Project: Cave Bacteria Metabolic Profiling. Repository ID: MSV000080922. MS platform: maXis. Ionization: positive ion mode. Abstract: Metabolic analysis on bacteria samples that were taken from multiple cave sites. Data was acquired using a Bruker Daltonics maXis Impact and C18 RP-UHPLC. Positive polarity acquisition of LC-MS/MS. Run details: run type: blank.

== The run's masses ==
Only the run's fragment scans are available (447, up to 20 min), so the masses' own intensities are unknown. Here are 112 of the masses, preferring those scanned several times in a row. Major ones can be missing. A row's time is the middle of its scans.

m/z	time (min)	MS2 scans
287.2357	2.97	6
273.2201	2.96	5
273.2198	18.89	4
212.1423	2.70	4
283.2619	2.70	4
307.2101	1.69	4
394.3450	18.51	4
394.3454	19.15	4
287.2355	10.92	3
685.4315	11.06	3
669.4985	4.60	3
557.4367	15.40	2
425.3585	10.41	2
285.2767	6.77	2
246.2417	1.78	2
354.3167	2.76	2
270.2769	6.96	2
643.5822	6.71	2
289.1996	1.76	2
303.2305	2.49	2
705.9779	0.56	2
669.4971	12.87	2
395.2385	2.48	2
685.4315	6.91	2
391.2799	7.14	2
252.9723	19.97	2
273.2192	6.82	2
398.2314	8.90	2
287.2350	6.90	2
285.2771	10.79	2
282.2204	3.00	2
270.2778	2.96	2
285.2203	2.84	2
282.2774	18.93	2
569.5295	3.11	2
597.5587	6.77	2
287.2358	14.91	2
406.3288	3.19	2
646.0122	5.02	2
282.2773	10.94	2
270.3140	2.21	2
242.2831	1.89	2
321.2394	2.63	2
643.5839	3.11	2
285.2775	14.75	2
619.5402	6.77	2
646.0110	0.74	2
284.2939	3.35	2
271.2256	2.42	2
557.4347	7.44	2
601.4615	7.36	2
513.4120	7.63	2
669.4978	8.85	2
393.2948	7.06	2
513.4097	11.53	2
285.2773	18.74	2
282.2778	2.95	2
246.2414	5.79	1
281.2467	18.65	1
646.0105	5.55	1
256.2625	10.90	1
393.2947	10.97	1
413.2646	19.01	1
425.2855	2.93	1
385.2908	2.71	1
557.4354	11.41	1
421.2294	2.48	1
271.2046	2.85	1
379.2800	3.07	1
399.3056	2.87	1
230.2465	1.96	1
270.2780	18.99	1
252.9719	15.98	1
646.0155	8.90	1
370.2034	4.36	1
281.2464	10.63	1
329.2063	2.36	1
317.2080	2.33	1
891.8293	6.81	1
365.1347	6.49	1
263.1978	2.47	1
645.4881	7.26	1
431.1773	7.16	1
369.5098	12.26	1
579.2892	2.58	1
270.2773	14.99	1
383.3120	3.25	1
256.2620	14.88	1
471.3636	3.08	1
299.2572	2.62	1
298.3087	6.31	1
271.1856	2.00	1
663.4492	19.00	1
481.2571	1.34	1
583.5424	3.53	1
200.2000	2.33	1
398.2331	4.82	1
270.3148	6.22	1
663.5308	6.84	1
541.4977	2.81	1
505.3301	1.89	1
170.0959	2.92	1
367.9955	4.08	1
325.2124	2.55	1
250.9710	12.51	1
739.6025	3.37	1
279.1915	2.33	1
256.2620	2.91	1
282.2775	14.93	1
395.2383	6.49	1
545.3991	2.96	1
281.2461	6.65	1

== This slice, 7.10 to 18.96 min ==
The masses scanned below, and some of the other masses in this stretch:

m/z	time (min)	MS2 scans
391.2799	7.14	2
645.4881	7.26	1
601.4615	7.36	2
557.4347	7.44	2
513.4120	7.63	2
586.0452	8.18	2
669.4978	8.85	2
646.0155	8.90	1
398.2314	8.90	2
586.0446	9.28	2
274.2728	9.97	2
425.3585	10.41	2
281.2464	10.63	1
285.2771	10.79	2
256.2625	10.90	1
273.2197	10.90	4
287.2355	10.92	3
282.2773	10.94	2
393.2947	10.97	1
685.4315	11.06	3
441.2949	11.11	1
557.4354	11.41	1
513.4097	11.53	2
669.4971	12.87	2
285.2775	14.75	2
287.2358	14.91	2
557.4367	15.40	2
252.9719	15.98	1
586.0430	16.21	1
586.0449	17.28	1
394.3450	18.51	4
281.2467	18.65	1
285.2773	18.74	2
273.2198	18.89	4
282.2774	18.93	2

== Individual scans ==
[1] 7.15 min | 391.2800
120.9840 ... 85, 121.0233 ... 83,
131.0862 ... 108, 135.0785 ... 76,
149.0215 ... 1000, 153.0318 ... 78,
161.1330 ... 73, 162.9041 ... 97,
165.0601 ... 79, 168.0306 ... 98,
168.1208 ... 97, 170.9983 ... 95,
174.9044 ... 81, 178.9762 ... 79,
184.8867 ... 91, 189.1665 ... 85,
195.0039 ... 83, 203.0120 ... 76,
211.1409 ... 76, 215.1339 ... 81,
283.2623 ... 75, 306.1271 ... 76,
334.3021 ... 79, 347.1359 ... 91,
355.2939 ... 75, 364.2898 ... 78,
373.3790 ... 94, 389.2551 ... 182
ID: Ion C24H39O4+, likely [M+H]+ of C24H38O4; structure open. This scan alone may not settle the call. (p = 0.72).
Peak assignments: 131.0862 C10H11+ | 149.0215 C8H5O3+ | 161.1330 C12H17+ | 283.2623 C18H35O2+

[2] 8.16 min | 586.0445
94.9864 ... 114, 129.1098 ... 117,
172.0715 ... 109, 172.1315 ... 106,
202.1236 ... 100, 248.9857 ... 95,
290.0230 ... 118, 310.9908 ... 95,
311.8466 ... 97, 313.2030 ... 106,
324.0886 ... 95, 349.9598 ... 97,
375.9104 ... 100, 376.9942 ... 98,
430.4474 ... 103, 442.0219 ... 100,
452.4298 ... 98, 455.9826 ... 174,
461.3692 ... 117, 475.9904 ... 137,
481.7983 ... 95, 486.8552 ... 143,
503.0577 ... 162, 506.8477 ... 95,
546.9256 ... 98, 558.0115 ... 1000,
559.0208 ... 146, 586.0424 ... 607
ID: Tentative composition C26H22BrFN3O5S+. (p = 0.58).
Peak assignments: 558.0115 C24H18BrFN3O5S+ | 586.0424 C26H22BrFN3O5S+ (precursor)
Structure candidates for C26H21BrFN3O5S [M+H]+, most likely first: CCOC(=O)C1=C(C)N=c2sc(=Cc3cc(Br)c(OCC#N)c(OC)c3)c(=O)n2C1c1ccc(F)cc1: 0.38 | not listed: 0.62

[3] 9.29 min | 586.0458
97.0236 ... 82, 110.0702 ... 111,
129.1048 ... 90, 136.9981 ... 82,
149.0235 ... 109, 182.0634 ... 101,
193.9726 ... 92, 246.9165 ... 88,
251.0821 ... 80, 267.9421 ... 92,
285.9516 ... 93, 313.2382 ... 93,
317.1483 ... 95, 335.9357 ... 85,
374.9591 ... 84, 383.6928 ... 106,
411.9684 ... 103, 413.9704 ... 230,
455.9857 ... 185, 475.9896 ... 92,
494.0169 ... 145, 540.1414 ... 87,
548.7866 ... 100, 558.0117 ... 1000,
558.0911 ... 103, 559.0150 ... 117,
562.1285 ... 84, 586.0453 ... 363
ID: Mass differences fit C2H4 to 558.0117. Ranked ion formulas (unconfirmed): C15H23N3NaO16P2+ 0.15. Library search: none.

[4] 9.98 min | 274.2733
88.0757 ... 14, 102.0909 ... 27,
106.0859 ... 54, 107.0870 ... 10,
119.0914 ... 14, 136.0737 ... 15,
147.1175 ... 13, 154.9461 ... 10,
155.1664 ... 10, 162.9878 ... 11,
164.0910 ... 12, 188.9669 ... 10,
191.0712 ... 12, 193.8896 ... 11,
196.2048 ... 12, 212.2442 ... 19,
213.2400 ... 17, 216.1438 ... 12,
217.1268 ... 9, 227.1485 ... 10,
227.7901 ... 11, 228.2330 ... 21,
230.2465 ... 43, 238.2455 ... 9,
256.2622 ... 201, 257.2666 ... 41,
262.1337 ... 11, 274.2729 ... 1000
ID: Ion C16H36NO2+, likely [M+H]+ of C16H35NO2; structure open. (p = 0.77).
Peak assignments: 88.0757 C4H10NO+ | 102.0909 C5H12NO+ | 106.0859 C4H12NO2+ | 196.2048 C13H26N+ | 228.2330 C14H30NO+ | 230.2465 C14H32NO+ | 256.2622 C16H34NO+ | 274.2729 C16H36NO2+ (precursor)
Structure candidates, most likely first: Palmitic acid, CCCCCCCCCCCCCCCC(=O)O as [M+NH4]+: 0.13 | Lauryldiethanolamine, CCCCCCCCCCCCN(CCO)CCO as [M+H]+: 0.05 | not listed: 0.82

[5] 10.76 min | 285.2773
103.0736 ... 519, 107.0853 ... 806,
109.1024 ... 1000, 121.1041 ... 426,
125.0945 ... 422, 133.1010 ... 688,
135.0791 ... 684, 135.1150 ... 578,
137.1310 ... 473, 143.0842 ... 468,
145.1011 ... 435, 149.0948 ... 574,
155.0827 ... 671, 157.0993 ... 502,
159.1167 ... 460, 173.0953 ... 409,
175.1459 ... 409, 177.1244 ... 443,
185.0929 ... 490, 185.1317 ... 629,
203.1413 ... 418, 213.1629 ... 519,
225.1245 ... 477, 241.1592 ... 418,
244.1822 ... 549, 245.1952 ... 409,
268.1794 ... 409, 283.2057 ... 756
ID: Tentative composition C18H37O2+. This scan alone may not settle the call. Much of the strong signal is not assigned to this ion.

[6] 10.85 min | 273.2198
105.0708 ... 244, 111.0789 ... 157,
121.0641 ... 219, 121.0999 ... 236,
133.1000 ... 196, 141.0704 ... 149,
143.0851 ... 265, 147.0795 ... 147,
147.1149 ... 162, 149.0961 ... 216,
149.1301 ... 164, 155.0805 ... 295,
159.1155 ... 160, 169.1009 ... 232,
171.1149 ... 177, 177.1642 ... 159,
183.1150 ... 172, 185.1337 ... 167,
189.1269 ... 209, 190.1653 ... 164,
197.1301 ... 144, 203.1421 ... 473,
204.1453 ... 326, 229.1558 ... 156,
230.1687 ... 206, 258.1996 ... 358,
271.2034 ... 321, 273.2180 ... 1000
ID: Tentative composition C19H29O+. (p = 0.69).
Peak assignments: 105.0708 C8H9+ | 111.0789 C7H11O+ | 121.0641 C8H9O+ | 121.0999 C9H13+ | 133.1000 C10H13+ | 141.0704 C11H9+ | 143.0851 C11H11+ | 147.0795 C10H11O+ | 149.0961 C10H13O+ | 159.1155 C12H15+ | 171.1149 C13H15+ | 177.1642 C13H21+ | 185.1337 C14H17+ | 189.1269 C13H17O+ | 203.1421 C14H19O+

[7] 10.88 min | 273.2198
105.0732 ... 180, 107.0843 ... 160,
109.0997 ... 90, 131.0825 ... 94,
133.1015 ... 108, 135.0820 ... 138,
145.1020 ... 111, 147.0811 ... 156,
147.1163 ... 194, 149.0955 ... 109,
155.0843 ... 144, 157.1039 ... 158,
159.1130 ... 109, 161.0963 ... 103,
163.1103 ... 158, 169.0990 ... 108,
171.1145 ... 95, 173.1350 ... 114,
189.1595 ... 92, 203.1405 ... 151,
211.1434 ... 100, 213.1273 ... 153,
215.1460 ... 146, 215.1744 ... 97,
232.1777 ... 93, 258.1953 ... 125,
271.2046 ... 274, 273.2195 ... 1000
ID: Ion formula C19H29O+; adduct and structure open. This scan alone may not settle the call.

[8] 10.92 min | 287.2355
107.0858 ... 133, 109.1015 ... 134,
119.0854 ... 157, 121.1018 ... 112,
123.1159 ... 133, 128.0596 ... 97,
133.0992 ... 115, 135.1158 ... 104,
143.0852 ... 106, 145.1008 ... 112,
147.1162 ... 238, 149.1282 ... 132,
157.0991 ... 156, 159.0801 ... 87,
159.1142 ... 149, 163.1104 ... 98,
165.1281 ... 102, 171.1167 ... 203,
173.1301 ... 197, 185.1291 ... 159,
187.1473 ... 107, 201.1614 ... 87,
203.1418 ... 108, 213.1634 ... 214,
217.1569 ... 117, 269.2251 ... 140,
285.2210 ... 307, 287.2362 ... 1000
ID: Ion formula C20H31O+; adduct and structure open. (p = 1.00).
Peak assignments: 107.0858 C8H11+ | 109.1015 C8H13+ | 119.0854 C9H11+ | 121.1018 C9H13+ | 123.1159 C9H15+ | 135.1158 C10H15+ | 143.0852 C11H11+ | 145.1008 C11H13+ | 147.1162 C11H15+ | 159.0801 C11H11O+ | 163.1104 C11H15O+ | 165.1281 C11H17O+ | 171.1167 C13H15+ | 187.1473 C14H19+ | 203.1418 C14H19O+ | 213.1634 C16H21+ | 217.1569 C15H21O+ | 269.2251 C20H29+ | 287.2362 C20H31O+ (precursor)

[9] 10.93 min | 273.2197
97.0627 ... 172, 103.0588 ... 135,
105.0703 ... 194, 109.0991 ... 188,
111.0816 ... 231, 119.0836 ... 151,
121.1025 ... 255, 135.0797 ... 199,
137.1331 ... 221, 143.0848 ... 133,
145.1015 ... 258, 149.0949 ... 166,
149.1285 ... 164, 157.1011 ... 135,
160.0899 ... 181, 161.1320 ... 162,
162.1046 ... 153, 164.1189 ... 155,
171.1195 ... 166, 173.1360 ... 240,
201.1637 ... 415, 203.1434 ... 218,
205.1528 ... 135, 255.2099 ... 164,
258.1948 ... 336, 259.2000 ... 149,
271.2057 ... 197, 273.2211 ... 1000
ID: Ion formula C19H29O+; adduct and structure open. This scan alone may not settle the call. (p = 0.94).
Peak assignments: 105.0703 C8H9+ | 111.0816 C7H11O+ | 121.1025 C9H13+ | 135.0797 C9H11O+ | 137.1331 C10H17+ | 143.0848 C11H11+ | 145.1015 C11H13+ | 149.0949 C10H13O+ | 157.1011 C12H13+ | 161.1320 C12H17+ | 201.1637 C15H21+ | 203.1434 C14H19O+ | 255.2099 C19H27+ | 273.2211 C19H29O+ (precursor)

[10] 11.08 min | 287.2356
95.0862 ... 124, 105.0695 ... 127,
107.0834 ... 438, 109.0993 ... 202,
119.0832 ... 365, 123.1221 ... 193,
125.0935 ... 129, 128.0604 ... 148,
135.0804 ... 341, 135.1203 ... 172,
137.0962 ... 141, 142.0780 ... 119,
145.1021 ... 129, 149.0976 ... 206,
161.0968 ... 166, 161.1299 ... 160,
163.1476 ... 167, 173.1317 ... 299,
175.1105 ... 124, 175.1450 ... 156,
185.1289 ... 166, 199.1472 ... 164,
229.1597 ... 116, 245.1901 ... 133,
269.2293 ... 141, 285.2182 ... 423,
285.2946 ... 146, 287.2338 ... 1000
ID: Ion formula C20H31O+; adduct and structure open.

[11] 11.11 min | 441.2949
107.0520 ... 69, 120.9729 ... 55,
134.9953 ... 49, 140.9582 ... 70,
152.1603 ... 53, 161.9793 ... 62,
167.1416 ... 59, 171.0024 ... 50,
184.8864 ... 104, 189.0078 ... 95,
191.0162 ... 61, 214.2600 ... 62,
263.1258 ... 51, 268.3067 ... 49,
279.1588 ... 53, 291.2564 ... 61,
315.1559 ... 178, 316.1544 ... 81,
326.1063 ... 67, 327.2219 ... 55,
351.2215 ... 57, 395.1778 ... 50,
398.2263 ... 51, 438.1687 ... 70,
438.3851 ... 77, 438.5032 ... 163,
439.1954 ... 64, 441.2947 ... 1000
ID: Tentative composition C26H42NaO4+. The call may need more than this one scan.

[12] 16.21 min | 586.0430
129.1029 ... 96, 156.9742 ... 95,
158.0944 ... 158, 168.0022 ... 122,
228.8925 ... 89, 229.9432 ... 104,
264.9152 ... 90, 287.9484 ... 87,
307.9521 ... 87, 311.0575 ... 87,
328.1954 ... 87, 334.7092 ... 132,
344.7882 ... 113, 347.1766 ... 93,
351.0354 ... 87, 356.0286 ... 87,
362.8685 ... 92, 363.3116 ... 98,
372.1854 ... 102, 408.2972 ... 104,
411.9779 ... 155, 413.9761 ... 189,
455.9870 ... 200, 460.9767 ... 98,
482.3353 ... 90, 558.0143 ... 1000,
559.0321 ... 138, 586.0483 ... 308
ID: Mass differences fit HCN to 559.0321, C2H4 to 558.0143. No confident formula. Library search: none.

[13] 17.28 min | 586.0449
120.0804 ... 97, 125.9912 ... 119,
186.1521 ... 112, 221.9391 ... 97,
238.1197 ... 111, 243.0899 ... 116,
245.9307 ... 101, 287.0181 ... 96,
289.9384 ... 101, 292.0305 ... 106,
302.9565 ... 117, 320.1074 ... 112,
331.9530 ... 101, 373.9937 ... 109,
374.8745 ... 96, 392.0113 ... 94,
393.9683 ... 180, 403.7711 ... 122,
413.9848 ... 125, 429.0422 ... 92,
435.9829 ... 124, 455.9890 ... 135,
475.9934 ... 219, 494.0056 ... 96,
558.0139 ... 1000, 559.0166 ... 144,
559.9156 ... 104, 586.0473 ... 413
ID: Mass differences fit C2H4 to 558.0139. Ranked ion formulas (unconfirmed): C15H23N3NaO16P2+ 0.21. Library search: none.

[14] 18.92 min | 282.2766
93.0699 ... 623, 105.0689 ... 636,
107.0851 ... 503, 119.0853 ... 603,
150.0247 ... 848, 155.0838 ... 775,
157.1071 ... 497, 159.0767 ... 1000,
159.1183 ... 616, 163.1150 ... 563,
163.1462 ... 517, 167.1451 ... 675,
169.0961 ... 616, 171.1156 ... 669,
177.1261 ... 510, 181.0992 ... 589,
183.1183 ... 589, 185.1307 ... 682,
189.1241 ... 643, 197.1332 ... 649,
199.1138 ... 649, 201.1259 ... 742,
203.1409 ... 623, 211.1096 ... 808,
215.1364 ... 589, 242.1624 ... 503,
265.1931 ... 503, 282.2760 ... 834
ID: Tentative composition C18H36NO+. This scan alone may not settle the call. Much of the strong signal is not assigned to this ion.

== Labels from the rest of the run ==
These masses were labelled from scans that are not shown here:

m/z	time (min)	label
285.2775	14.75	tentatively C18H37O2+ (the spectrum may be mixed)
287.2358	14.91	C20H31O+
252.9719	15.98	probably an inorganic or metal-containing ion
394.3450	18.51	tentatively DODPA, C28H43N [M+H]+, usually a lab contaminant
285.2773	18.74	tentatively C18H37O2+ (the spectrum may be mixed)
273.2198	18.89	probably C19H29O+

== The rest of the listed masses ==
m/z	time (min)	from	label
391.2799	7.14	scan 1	probably C24H38O4 [M+H]+
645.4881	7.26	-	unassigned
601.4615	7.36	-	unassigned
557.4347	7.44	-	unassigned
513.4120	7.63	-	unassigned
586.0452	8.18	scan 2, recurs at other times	tentatively C26H22BrFN3O5S+ (perhaps background, or a peak's tail)
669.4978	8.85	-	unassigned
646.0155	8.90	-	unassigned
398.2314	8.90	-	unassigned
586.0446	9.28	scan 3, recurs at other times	unassigned (perhaps background, or a peak's tail)
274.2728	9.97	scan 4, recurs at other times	probably C16H35NO2 [M+H]+ (perhaps background, or a peak's tail)
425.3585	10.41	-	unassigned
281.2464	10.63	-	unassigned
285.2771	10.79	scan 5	tentatively C18H37O2+ (the spectrum may be mixed)
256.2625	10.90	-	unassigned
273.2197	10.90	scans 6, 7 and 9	tentatively C19H29O+
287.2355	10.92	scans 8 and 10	C20H31O+
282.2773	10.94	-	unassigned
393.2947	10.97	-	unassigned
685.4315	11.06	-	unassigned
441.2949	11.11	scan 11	tentatively C26H42NaO4+
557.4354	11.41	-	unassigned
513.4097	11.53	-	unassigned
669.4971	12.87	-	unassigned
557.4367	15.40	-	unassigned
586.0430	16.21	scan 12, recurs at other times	unassigned (perhaps background, or a peak's tail)
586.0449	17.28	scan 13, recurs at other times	unassigned (perhaps background, or a peak's tail)
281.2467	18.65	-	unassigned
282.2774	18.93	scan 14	tentatively C18H36NO+ (the spectrum may be mixed)